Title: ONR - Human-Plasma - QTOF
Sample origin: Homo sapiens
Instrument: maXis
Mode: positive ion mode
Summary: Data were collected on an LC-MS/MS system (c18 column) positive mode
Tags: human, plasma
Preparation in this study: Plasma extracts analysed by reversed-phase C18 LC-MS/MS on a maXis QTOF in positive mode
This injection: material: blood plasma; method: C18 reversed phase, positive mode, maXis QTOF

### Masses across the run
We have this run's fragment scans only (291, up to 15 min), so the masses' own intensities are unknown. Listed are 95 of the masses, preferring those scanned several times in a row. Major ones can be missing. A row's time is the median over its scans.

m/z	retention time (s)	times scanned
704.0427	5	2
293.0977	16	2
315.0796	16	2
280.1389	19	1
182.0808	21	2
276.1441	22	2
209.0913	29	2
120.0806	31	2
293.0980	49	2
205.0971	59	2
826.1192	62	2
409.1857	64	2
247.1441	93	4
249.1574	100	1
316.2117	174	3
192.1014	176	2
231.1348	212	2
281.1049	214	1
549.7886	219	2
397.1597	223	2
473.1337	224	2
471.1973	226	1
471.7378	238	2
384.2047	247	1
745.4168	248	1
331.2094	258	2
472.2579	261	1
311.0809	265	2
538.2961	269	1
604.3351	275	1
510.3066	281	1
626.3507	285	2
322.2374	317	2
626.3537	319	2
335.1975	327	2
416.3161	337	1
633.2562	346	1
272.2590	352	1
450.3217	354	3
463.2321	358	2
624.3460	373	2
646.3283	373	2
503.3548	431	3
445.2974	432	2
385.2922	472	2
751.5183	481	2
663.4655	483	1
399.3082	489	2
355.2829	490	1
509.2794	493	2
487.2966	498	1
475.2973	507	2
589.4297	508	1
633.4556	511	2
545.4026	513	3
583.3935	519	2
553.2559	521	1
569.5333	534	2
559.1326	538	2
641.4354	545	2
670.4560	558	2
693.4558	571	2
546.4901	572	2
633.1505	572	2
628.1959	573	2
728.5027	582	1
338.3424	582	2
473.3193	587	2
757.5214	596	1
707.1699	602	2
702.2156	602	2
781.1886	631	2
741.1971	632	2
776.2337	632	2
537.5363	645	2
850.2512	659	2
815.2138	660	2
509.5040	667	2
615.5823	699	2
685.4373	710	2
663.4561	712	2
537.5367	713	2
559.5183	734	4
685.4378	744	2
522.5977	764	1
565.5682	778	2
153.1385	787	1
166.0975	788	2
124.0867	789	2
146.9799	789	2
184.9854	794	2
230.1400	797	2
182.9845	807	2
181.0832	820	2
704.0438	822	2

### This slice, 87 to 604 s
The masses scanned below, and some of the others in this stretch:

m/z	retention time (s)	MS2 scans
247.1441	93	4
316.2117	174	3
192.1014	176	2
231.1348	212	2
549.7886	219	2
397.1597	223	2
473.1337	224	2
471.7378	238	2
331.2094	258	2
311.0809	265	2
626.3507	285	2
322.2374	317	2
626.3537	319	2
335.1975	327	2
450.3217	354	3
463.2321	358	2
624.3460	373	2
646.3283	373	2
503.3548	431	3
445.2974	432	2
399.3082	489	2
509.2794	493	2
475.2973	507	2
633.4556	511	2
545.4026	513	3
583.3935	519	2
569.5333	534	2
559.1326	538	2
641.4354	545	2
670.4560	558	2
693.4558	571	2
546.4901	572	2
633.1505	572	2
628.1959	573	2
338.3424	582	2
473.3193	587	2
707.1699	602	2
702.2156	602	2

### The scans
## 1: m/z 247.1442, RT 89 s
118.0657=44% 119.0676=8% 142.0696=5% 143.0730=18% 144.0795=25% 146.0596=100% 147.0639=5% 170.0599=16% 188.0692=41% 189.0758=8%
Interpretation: Ion formula probably C14H19N2O2+. The call may need more than this one scan.
Peaks:
  118.0657 = C8H8N+
  143.0730 = C10H9N+•
  146.0596 = C9H8NO+
  170.0599 = C11H8NO+

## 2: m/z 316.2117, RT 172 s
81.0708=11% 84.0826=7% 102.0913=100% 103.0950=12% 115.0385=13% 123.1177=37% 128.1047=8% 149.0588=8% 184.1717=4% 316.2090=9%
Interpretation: Ion formula probably C16H30NO5+. The call may need more than this one scan.
Peaks:
  102.0913 = C5H12NO+
  115.0385 = C5H7O3+
  149.0588 = C9H9O2+
  316.2090 = C16H30NO5+ (precursor)

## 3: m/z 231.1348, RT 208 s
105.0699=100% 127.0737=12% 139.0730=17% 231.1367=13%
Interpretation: [M+H]+ of C11H14N6; best candidate, uncertain: 2-N-[(2-methylphenyl)methyl]-1,3,5-triazine-2,4,6-triamine, Cc1ccccc1CNc1nc(N)nc(N)n1.
Chance of each structure for C11H14N6 [M+H]+:
  0.51 2-N-[(2-methylphenyl)methyl]-1,3,5-triazine-2,4,6-triamine, Cc1ccccc1CNc1nc(N)nc(N)n1
  0.04 2-N-[(4-methylphenyl)methyl]-1,3,5-triazine-2,4,6-triamine, Cc1ccc(CNc2nc(N)nc(N)n2)cc1
  0.45 other

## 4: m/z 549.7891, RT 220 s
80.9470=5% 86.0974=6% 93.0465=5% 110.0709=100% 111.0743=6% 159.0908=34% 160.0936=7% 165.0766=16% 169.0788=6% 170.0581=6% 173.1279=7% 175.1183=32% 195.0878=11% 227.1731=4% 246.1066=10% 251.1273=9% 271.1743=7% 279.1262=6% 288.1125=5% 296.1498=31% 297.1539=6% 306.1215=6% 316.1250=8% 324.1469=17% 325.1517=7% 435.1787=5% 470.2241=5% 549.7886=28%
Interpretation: Low-mass fragments fit 159.0908 C10H11N2+, 110.0709 C5H8N3+.

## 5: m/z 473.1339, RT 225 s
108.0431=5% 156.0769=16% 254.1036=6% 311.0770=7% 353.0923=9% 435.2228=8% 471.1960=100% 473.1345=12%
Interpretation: C18H25N4O9S+; most likely C18H24N4O9S as [M+H]+. No structure assigned. Much of the strong signal is not assigned to this ion.

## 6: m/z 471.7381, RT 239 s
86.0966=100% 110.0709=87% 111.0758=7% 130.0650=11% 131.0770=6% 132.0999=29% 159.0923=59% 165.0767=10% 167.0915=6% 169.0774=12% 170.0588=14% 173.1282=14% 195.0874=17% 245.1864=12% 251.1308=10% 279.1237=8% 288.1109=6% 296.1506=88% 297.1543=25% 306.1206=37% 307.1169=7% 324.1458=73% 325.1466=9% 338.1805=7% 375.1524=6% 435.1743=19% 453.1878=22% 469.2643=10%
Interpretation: Low-mass fragments fit 173.1282 C8H17N2O2+, 130.0650 C9H8N+, 110.0709 C5H8N3+, 86.0966 C5H12N+.

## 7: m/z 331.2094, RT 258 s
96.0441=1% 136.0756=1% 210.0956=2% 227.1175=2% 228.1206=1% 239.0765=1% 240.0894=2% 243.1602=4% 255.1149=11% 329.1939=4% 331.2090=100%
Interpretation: Low-mass fragments fit 136.0756 C8H10NO+, 96.0441 C5H6NO+.

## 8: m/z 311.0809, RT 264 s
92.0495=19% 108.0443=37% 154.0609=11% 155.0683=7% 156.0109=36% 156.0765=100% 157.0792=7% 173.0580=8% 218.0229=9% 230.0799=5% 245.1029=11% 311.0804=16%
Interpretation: [M+H]+ of C12H14N4O4S, probably Sulfadimethoxine, COc1cc(NS(=O)(=O)c2ccc(N)cc2)nc(OC)n1.
Chance of each structure for C12H14N4O4S [M+H]+:
  0.79 Sulfadimethoxine, COc1cc(NS(=O)(=O)c2ccc(N)cc2)nc(OC)n1
  0.09 sulphamoprine, COc1cc(OC)nc(NS(=O)(=O)c2ccc(N)cc2)n1
  0.05 Sulfadoxine, COc1ncnc(NS(=O)(=O)c2ccc(N)cc2)c1OC
  0.07 other
Peaks:
  92.0495 = C6H6N+ (piece *c1ccc(N)cc1)
  108.0443 = C6H6NO+
  154.0609 = C6H8N3O2+ (piece *Nc1cc(OC)nc(OC)n1)
  156.0109 = C6H6NO2S+ (piece *S(=O)(=O)c1ccc(N)cc1)
  156.0765 = C6H10N3O2+ (piece *Nc1cc(OC)nc(OC)n1)
  218.0229 = C6H8N3O4S+ (piece *S(=O)(=O)Nc1cc(OC)nc(OC)n1)
  245.1029 = C12H13N4O2+ loss of H2O2S
  311.0804 = C12H15N4O4S+ (precursor)

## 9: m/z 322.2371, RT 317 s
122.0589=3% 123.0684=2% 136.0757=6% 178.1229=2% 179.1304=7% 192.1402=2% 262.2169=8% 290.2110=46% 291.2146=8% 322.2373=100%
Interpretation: Tentatively methyl 12-(5-hydroxy-6-methyl-2-pyridinyl)dodecanoate, COC(=O)CCCCCCCCCCCc1ccc(O)c(C)n1 or a related isomer (C19H31NO3, [M+H]+).
Chance of each structure for C19H31NO3 [M+H]+:
  0.27 methyl 12-(5-hydroxy-6-methyl-2-pyridinyl)dodecanoate, COC(=O)CCCCCCCCCCCc1ccc(O)c(C)n1
  0.73 other
Peaks:
  122.0589 = C7H8NO+
  136.0757 = C8H10NO+
  178.1229 = C11H16NO+
  179.1304 = C11H17NO+•
  262.2169 = C17H28NO+ loss of C2H4O2
  290.2110 = C18H28NO2+ loss of CH4O
  322.2373 = C19H32NO3+ (precursor)

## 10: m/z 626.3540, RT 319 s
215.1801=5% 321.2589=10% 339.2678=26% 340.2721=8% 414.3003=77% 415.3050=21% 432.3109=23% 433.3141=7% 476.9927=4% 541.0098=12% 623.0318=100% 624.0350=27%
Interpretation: C32H52NO11+; most likely C32H51NO11 as [M+H]+. No structure assigned.

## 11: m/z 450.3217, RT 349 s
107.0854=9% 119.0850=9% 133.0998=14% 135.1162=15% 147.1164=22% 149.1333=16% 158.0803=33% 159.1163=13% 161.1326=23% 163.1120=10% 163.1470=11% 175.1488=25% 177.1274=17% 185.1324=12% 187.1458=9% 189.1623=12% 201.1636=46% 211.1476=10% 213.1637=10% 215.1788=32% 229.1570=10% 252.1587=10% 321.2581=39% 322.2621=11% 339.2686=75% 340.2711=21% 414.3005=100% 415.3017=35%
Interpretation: [M+H]+ of C26H43NO5, probably Glycoursodeoxycholic acid, CC(CCC(=O)NCC(=O)O)C1CCC2C3C(O)CC4CC(O)CCC4(C)C3CCC12C.
Chance of each structure for C26H43NO5 [M+H]+:
  0.83 Glycoursodeoxycholic acid, CC(CCC(=O)NCC(=O)O)C1CCC2C3C(O)CC4CC(O)CCC4(C)C3CCC12C
  0.03 glycodeoxycholic acid, CC(CCC(=O)NCC(=O)O)C1CCC2C3CCC4CC(O)CCC4(C)C3CC(O)C12C
  0.14 other
Peaks:
  107.0854 = C8H11+
  119.0850 = C9H11+
  135.1162 = C10H15+
  147.1164 = C11H15+
  149.1333 = C11H17+
  158.0803 = C7H12NO3+ (piece *C(C)CCC(=O)NCC(=O)O)
  159.1163 = C12H15+
  161.1326 = C12H17+
  163.1120 = C11H15O+
  163.1470 = C12H19+
  175.1488 = C13H19+
  177.1274 = C12H17O+
  185.1324 = C14H17+
  201.1636 = C15H21+
  211.1476 = C16H19+
  213.1637 = C16H21+
  215.1788 = C16H23+
  252.1587 = C14H22NO3+
  321.2581 = C24H33+
  339.2686 = C24H35O+
  414.3005 = C26H40NO3+ loss of 2 H2O

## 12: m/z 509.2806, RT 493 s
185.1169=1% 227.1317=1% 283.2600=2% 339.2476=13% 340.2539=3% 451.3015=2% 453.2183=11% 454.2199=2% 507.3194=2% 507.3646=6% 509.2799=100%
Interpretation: Ion formula probably C29H43NaO4P+. Another ion of the same compound would help confirm this.

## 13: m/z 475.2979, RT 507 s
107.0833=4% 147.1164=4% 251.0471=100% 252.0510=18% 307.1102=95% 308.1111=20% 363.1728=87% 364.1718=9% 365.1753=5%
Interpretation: C28H44O4P+; most likely C28H43O4P as [M+H]+. No structure assigned.
Peaks:
  147.1164 = C11H15+
  251.0471 = C12H12O4P+
  307.1102 = C16H20O4P+
  363.1728 = C20H28O4P+

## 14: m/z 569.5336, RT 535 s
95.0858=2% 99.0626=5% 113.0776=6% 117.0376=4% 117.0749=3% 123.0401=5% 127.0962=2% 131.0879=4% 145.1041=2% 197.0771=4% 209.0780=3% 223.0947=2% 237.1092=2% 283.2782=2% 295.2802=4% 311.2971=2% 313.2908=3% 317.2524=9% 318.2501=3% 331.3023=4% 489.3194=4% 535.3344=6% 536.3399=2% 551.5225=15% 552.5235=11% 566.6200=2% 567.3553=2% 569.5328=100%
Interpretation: Precursor loses H2O to 551.5225. Low-mass fragments fit 95.0858 C7H11+.

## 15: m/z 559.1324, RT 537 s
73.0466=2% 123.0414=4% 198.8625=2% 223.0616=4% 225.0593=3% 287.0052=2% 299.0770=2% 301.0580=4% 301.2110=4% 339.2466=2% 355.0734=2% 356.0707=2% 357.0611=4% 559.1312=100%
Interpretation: Likely siloxane background ion. This scan alone may not settle the call.

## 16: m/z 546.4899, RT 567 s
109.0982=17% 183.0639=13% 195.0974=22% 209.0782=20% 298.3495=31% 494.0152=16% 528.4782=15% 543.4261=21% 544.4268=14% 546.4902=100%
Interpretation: Ion formula probably C35H64NO3+. This scan alone may not settle the call.

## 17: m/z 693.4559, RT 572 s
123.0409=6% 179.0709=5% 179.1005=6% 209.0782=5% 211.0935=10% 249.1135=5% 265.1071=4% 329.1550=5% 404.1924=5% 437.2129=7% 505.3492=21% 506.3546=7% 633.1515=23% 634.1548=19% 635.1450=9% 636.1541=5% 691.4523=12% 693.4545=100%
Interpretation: Composition C37H66NaO10+; not identified further. This scan alone may not settle the call.

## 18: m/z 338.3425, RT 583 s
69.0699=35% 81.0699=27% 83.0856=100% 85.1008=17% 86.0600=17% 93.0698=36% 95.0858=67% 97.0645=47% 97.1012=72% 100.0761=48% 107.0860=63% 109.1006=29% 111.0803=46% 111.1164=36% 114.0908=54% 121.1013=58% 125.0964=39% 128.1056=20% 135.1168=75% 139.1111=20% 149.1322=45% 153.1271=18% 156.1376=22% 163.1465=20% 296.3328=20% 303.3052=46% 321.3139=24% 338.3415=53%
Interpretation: C22H44NO+; most likely C22H43NO as [M+H]+. No structure assigned.
Peaks:
  69.0699 = C5H9+
  81.0699 = C6H9+
  83.0856 = C6H11+
  85.1008 = C6H13+
  86.0600 = C4H8NO+
  93.0698 = C7H9+
  95.0858 = C7H11+
  97.0645 = C6H9O+
  97.1012 = C7H13+
  100.0761 = C5H10NO+
  107.0860 = C8H11+
  109.1006 = C8H13+
  111.0803 = C7H11O+
  111.1164 = C8H15+
  114.0908 = C6H12NO+
  121.1013 = C9H13+
  125.0964 = C8H13O+
  135.1168 = C10H15+
  139.1111 = C9H15O+
  149.1322 = C11H17+
  153.1271 = C10H17O+
  156.1376 = C9H18NO+
  303.3052 = C22H39+ loss of H2O + NH3
  321.3139 = C22H41O+ loss of NH3
  338.3415 = C22H44NO+ (precursor)

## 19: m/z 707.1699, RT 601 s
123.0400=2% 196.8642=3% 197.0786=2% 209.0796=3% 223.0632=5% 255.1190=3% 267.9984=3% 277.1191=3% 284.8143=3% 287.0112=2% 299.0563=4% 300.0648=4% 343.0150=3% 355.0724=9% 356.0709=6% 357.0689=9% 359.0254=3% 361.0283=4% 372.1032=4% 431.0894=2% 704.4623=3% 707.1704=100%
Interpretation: Likely siloxane background ion. This scan alone may not settle the call.

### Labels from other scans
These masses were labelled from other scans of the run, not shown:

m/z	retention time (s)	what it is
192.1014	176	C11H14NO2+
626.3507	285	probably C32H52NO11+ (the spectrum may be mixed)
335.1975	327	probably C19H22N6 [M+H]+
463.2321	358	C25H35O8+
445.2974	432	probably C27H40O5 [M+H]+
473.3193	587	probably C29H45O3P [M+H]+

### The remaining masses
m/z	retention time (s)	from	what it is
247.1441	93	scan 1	tentatively C14H19N2O2+
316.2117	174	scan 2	tentatively C16H30NO5+
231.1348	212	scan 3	tentatively 2-N-[(2-methylphenyl)methyl]-1,3,5-triazine-2,4,6-triamine, C11H14N6 [M+H]+
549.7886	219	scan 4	unknown
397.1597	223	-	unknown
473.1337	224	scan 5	probably C18H24N4O9S [M+H]+ (the spectrum may be mixed)
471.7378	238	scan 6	unknown
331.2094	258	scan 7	unknown
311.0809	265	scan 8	likely Sulfadimethoxine, C12H14N4O4S [M+H]+, often an added standard
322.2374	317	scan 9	tentatively methyl 12-(5-hydroxy-6-methyl-2-pyridinyl)dodecanoate or an isomer, C19H31NO3 [M+H]+
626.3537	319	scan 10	probably C32H51NO11 [M+H]+
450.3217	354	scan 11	likely Glycoursodeoxycholic acid, C26H43NO5 [M+H]+
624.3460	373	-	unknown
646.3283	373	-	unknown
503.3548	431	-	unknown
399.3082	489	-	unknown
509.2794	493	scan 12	tentatively C29H43NaO4P+
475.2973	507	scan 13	probably C28H43O4P [M+H]+
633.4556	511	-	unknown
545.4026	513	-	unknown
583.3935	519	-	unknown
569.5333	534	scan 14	unknown
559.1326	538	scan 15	probably a siloxane background ion
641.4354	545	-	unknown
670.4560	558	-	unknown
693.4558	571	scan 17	probably C37H66NaO10+
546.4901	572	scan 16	tentatively C35H64NO3+
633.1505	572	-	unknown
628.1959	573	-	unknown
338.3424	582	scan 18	probably C22H43NO [M+H]+
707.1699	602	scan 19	probably a siloxane background ion
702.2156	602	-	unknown